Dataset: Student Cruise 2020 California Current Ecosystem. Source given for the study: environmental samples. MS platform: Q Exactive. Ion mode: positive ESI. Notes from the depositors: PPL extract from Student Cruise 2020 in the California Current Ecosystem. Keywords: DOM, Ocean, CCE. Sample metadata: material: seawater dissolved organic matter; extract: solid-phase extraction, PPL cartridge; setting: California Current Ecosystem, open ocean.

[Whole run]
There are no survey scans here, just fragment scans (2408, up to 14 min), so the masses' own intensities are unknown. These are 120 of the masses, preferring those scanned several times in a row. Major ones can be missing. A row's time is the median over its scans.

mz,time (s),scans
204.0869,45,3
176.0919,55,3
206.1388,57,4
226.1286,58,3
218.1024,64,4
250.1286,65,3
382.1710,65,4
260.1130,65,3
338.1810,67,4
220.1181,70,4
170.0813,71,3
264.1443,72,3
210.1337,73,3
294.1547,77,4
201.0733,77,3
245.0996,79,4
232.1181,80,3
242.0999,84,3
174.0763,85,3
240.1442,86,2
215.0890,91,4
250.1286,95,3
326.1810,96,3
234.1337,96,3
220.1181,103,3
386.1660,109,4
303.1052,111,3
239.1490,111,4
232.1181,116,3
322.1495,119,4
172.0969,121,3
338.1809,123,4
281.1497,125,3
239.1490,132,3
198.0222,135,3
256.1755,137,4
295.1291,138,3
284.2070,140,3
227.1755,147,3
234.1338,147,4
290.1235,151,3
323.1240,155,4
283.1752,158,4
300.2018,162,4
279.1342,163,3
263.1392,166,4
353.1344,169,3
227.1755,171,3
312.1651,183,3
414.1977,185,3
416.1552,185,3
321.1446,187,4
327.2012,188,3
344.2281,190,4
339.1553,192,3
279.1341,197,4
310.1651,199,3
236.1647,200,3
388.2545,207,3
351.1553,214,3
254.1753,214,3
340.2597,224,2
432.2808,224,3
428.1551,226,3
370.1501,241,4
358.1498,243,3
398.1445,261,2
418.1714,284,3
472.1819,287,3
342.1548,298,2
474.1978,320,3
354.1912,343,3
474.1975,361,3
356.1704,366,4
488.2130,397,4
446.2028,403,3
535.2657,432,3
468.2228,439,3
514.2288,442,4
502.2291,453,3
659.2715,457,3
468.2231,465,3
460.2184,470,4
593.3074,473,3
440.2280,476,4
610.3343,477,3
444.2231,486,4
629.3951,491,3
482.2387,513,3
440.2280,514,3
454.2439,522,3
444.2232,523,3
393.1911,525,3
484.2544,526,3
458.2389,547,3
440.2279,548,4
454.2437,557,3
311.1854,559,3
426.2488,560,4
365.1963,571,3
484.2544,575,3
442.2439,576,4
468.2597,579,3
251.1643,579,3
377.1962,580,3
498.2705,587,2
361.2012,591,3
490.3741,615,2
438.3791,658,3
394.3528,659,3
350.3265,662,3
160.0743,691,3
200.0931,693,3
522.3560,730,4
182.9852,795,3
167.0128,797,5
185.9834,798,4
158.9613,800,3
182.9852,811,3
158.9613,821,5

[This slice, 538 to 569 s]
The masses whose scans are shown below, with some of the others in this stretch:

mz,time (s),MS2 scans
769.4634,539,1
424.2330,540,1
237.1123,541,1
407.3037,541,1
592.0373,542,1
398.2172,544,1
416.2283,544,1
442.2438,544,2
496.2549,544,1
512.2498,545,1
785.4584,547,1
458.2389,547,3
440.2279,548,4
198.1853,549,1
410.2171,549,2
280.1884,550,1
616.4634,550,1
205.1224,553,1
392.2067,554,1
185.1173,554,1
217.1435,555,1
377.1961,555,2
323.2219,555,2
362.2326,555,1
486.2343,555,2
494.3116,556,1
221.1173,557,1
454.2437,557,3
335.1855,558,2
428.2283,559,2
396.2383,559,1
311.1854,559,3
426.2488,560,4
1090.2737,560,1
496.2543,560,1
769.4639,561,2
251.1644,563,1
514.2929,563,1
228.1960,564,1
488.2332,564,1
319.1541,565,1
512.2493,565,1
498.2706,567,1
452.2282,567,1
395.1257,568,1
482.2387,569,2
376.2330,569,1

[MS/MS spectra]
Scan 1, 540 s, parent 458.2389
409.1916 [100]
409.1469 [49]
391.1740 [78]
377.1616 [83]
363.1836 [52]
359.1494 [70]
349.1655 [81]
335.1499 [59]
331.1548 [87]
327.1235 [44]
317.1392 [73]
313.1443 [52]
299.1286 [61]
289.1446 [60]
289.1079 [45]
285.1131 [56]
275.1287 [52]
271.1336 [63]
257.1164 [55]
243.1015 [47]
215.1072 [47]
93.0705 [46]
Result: C22H36NO9+; most likely C22H32O9 as [M+NH4]+. No structure assigned.

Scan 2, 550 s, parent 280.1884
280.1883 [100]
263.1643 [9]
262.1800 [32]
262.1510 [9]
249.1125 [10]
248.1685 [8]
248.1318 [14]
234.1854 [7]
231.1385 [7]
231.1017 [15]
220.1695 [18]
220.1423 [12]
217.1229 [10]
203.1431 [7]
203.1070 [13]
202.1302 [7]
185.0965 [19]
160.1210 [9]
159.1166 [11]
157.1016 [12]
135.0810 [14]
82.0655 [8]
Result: Best ion formula, uncertain: C14H27NNaO3+. This scan alone may not settle the call.

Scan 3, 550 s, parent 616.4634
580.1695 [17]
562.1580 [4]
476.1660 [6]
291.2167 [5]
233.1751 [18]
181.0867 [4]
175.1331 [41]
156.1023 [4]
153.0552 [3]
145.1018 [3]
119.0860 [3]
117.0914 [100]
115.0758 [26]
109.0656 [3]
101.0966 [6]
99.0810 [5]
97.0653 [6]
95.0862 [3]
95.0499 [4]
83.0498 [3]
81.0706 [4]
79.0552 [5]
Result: [M+NH4]+ of C30H62O11; probably PPG (10), CC(O)COC(C)COC(C)COC(C)COC(C)COC(C)COC(C)COC(C)COC(C)COC(C)CO or a near isomer. (p = 0.84). Class: Organooxygen compounds.
Possible structures for C30H62O11 [M+NH4]+ (probability):
- PPG (10), CC(O)COC(C)COC(C)COC(C)COC(C)COC(C)COC(C)COC(C)COC(C)COC(C)CO: 0.21
- other: 0.79
Peak assignments:
- 79.0552 C6H7+
- 95.0499 C6H7O+
- 97.0653 C6H9O+
- 99.0810 C6H11O+
- 101.0966 C6H13O+
- 115.0758 C6H11O2+
- 117.0914 C6H13O2+
- 156.1023 C8H14NO2+
- 175.1331 C9H19O3+
- 233.1751 C12H25O4+
- 291.2167 C15H31O5+

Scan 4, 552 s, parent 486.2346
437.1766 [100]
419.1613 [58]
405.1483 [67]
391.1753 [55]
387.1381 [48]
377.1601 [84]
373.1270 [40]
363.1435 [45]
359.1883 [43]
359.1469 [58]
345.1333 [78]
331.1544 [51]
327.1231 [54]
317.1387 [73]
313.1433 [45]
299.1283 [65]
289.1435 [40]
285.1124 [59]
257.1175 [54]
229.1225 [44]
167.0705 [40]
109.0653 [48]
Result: Ion formula C23H36NO10+; adduct and structure open.

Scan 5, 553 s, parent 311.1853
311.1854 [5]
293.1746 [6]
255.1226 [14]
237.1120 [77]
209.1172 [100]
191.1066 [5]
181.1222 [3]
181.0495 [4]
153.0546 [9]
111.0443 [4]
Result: C17H27O5+; most likely C17H26O5 as [M+H]+. No structure assigned. (p = 0.83).
Peak assignments:
- 111.0443 C6H7O2+
- 153.0546 C8H9O3+
- 181.0495 C9H9O4+
- 191.1066 C12H15O2+
- 209.1172 C12H17O3+
- 311.1854 C17H27O5+ (precursor)

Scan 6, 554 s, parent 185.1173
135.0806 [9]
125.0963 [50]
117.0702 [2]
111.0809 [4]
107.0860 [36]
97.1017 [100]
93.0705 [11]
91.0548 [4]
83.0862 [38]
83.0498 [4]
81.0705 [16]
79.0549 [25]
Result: Tentatively COC(=O)CCCCCCCC(=O)O (C10H18O4, [M+H-H2O]+). (p = 0.60).
Possible structures for C10H18O4 [M+H-H2O]+ (probability):
- COC(=O)CCCCCCCC(=O)O: 0.60
- Sebacic acid, O=C(O)CCCCCCCCC(=O)O: 0.06
- other: 0.34
Peak assignments:
- 79.0549 C6H7+
- 81.0705 C6H9+
- 83.0498 C5H7O+
- 83.0862 C6H11+
- 93.0705 C7H9+
- 97.1017 C7H13+
- 107.0860 C8H11+
- 111.0809 C7H11O+
- 125.0963 C8H13O+
- 135.0806 C9H11O+

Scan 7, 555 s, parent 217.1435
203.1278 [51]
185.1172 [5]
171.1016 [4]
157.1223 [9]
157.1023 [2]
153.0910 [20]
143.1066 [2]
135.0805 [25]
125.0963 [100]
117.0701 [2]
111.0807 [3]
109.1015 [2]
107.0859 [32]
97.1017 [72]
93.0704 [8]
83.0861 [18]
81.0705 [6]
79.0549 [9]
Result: Likely Dimethyl azelate, COC(=O)CCCCCCCC(=O)OC (C11H20O4, [M+H]+). (p = 0.71). Class: Fatty Acyls.
Possible structures for C11H20O4 [M+H]+ (probability):
- Dimethyl azelate, COC(=O)CCCCCCCC(=O)OC: 0.71
- 10-Methoxy-10-oxodecanoic acid, COC(=O)CCCCCCCCC(=O)O: 0.04
- other: 0.25
Peak assignments:
- 79.0549 C6H7+
- 81.0705 C6H9+
- 83.0861 C6H11+
- 93.0704 C7H9+
- 97.1017 C7H13+
- 107.0859 C8H11+
- 125.0963 C8H13O+
- 135.0805 C9H11O+
- 153.0910 C9H13O2+
- 157.1223 C9H17O2+
- 171.1016 C9H15O3+
- 185.1172 C10H17O3+
- 203.1278 C10H19O4+

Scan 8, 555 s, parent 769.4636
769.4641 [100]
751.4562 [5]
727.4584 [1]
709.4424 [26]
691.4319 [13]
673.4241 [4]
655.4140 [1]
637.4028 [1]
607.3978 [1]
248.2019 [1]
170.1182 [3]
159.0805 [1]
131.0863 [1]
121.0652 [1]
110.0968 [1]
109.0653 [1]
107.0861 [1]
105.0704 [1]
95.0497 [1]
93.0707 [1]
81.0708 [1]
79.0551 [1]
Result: Precursor loses H2O to 751.4562. Low-mass fragments fit 170.1182 C9H16NO2+. No formula scored well. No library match.

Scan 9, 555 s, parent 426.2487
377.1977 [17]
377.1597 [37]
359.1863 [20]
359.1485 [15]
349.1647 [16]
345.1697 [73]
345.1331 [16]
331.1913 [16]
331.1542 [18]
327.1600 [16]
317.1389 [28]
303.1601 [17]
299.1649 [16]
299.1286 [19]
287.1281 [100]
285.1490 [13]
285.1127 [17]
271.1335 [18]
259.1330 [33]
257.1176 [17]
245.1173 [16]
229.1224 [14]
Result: C22H36NO7+; most likely C22H32O7 as [M+NH4]+. No structure assigned. Much of the strong signal is not assigned to this ion.

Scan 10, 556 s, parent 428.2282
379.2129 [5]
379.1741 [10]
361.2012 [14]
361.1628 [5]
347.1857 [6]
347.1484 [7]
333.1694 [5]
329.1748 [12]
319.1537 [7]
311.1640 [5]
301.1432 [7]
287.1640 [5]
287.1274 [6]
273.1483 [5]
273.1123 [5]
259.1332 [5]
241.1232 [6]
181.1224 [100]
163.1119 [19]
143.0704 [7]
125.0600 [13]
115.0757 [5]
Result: Best ion formula, uncertain: C21H34NO8+. (p = 0.76).
Peak assignments:
- 115.0757 C6H11O2+
- 125.0600 C7H9O2+
- 143.0704 C7H11O3+
- 163.1119 C11H15O+
- 181.1224 C11H17O2+
- 329.1748 C20H25O4+
- 347.1857 C20H27O5+

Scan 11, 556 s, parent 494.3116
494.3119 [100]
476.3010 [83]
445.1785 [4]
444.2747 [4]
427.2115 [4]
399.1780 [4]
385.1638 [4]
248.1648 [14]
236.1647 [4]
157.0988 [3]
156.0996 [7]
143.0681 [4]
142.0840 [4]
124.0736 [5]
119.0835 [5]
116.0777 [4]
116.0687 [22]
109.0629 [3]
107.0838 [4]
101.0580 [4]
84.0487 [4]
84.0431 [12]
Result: Ion formula C27H44NO7+; adduct and structure open. This scan alone may not settle the call. (p = 0.96).
Peak assignments:
- 236.1647 C14H22NO2+
- 248.1648 C15H22NO2+
- 444.2747 C26H38NO5+
- 476.3010 C27H42NO6+
- 494.3119 C27H44NO7+ (precursor)

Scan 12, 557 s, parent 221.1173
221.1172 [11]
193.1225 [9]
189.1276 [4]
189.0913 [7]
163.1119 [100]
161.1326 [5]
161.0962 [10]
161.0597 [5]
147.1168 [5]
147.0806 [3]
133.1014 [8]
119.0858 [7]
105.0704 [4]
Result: Ion formula C13H17O3+; adduct and structure open. This scan alone may not settle the call. (p = 0.96).
Peak assignments:
- 105.0704 C8H9+
- 119.0858 C9H11+
- 133.1014 C10H13+
- 147.1168 C11H15+
- 161.0597 C10H9O2+
- 161.0962 C11H13O+
- 163.1119 C11H15O+
- 189.0913 C12H13O2+
- 193.1225 C12H17O2+
- 221.1172 C13H17O3+ (precursor)

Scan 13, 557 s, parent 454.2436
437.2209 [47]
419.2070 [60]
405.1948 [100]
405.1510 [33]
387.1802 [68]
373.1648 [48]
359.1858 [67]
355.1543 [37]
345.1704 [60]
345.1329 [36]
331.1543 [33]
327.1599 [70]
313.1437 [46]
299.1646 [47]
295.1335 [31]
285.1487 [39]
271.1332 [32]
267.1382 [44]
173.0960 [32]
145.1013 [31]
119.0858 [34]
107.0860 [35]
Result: C23H36NO8+; most likely C23H32O8 as [M+NH4]+. No structure assigned. (p = 0.98).
Peak assignments:
- 107.0860 C8H11+
- 119.0858 C9H11+
- 145.1013 C11H13+
- 173.0960 C12H13O+
- 327.1599 C20H23O4+
- 345.1704 C20H25O5+
- 355.1543 C21H23O5+
- 359.1858 C21H27O5+
- 373.1648 C21H25O6+
- 387.1802 C22H27O6+
- 419.2070 C23H31O7+

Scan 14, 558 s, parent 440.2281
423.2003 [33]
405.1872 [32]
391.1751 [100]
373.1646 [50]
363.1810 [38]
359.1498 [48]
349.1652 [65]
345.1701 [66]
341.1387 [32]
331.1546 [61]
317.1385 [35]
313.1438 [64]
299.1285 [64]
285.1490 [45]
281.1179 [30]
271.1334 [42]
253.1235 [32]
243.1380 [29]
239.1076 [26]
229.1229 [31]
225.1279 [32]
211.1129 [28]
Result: C22H34NO8+; most likely C22H30O8 as [M+NH4]+. No structure assigned. (p = 0.98).
Peak assignments:
- 211.1129 C15H15O+
- 225.1279 C16H17O+
- 229.1229 C15H17O2+
- 239.1076 C16H15O2+
- 243.1380 C16H19O2+
- 313.1438 C19H21O4+
- 331.1546 C19H23O5+
- 341.1387 C20H21O5+
- 345.1701 C20H25O5+
- 349.1652 C19H25O6+
- 359.1498 C20H23O6+
- 363.1810 C20H27O6+
- 373.1646 C21H25O6+

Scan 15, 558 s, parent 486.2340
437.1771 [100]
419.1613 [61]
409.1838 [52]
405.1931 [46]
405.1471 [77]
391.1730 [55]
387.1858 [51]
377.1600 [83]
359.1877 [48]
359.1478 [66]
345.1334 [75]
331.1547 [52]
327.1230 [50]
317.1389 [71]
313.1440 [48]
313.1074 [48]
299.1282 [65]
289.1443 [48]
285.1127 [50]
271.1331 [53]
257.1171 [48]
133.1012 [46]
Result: C23H36NO10+; most likely C23H32O10 as [M+NH4]+. No structure assigned. (p = 0.91).
Peak assignments:
- 133.1012 C10H13+
- 289.1443 C17H21O4+
- 359.1877 C21H27O5+
- 377.1600 C20H25O7+
- 405.1931 C22H29O7+

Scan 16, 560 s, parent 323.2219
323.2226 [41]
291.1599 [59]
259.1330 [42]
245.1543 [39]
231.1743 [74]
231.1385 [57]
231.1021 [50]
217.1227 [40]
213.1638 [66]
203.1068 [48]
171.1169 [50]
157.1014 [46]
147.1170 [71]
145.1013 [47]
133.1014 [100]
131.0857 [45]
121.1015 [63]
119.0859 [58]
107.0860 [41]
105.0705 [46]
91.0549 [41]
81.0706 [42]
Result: Tentatively the lipid MG 16:4 (C19H30O4, [M+H]+). (p = 0.51).
Peak assignments:
- 81.0706 C6H9+
- 91.0549 C7H7+
- 105.0705 C8H9+
- 107.0860 C8H11+
- 119.0859 C9H11+
- 121.1015 C9H13+
- 131.0857 C10H11+
- 133.1014 C10H13+
- 145.1013 C11H13+
- 147.1170 C11H15+
- 157.1014 C12H13+
- 171.1169 C13H15+
- 213.1638 C16H21+
- 231.1743 C16H23O+
- 245.1543 C16H21O2+
- 323.2226 C19H31O4+ (precursor)

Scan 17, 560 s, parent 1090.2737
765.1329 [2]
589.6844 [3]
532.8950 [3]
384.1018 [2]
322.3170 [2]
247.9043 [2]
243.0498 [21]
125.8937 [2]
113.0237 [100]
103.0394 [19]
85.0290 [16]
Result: Low-mass fragments fit 113.0237 C5H5O3+, 103.0394 C4H7O3+, 85.0290 C4H5O2+. No formula scored well. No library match.

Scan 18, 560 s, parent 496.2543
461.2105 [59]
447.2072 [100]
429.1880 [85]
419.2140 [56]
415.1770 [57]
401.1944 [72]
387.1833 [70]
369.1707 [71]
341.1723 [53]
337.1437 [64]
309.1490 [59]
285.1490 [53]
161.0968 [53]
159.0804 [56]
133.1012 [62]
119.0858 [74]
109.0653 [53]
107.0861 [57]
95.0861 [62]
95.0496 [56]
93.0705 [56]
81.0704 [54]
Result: Ion formula C25H38NO9+; adduct and structure open. (p = 1.00).
Peak assignments:
- 81.0704 C6H9+
- 93.0705 C7H9+
- 95.0496 C6H7O+
- 95.0861 C7H11+
- 107.0861 C8H11+
- 109.0653 C7H9O+
- 119.0858 C9H11+
- 133.1012 C10H13+
- 159.0804 C11H11O+
- 161.0968 C11H13O+
- 285.1490 C18H21O3+
- 369.1707 C22H25O5+
- 415.1770 C23H27O7+

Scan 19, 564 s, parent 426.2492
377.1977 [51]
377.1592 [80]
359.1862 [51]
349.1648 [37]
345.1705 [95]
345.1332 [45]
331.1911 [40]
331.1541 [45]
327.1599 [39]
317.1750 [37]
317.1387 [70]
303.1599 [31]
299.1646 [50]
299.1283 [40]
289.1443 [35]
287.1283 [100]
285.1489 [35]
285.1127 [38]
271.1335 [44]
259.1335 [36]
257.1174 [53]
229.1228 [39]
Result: C22H36NO7+; most likely C22H32O7 as [M+NH4]+. No structure assigned. Much of the strong signal is not assigned to this ion.

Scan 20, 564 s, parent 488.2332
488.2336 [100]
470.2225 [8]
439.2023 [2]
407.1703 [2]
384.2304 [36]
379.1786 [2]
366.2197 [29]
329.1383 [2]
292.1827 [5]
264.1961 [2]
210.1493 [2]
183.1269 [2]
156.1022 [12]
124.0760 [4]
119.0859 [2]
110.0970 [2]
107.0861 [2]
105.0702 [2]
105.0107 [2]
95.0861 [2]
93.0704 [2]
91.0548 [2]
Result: Low-mass fragments fit 156.1022 C8H14NO2+, 124.0760 C7H10NO+, 110.0970 C7H12N+, 93.0704 C7H9+. No formula scored well. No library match.

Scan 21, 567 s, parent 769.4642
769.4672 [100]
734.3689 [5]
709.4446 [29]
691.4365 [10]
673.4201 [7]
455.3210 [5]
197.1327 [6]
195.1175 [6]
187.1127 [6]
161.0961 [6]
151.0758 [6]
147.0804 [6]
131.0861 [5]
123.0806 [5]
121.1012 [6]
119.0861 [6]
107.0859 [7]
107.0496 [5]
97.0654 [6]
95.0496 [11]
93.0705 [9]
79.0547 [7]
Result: Precursor loses C2H4O2 to 709.4446. Low-mass fragments fit 131.0861 C10H11+, 123.0806 C8H11O+, 121.1012 C9H13+, 119.0861 C9H11+, 107.0859 C8H11+, 107.0496 C7H7O+, 97.0654 C6H9O+, 95.0496 C6H7O+, 93.0705 C7H9+, 79.0547 C6H7+. No formula scored well. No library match.

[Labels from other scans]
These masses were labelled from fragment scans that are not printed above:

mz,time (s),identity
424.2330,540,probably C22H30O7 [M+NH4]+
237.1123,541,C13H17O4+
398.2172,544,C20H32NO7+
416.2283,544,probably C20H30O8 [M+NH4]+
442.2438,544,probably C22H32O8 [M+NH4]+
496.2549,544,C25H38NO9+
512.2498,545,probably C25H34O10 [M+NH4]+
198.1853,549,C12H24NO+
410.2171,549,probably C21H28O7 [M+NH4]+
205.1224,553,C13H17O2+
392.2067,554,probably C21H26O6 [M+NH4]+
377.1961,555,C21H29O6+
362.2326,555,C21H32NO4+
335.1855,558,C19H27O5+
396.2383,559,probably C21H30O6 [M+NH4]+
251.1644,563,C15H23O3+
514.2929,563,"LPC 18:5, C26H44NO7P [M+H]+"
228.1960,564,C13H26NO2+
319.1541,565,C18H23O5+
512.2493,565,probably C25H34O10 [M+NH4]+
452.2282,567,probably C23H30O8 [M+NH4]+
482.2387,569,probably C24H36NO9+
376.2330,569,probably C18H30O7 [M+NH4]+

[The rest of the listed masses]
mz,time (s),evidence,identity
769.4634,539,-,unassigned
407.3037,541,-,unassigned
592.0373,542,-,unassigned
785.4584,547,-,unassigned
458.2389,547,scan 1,probably C22H32O9 [M+NH4]+
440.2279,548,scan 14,probably C22H30O8 [M+NH4]+
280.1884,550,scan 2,tentatively C14H27NNaO3+
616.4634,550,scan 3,"likely PPG (10) or an isomer, C30H62O11 [M+NH4]+, usually a lab contaminant"
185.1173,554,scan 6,"tentatively COC(=O)CCCCCCCC(=O)O, C10H18O4 [M+H-H2O]+"
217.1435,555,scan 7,"likely Dimethyl azelate, C11H20O4 [M+H]+"
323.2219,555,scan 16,"tentatively MG 16:4, C19H30O4 [M+H]+"
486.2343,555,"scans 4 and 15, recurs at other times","probably C23H32O10 [M+NH4]+ (perhaps background, or a peak's tail)"
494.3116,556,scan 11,probably C27H44NO7+
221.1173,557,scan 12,probably C13H17O3+
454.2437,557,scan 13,probably C23H32O8 [M+NH4]+
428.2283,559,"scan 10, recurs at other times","tentatively C21H34NO8+ (perhaps background, or a peak's tail)"
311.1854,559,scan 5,probably C17H26O5 [M+H]+
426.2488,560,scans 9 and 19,probably C22H32O7 [M+NH4]+ (the spectrum may be mixed)
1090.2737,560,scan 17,unassigned
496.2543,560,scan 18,C25H38NO9+
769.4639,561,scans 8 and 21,unassigned
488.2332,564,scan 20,unassigned
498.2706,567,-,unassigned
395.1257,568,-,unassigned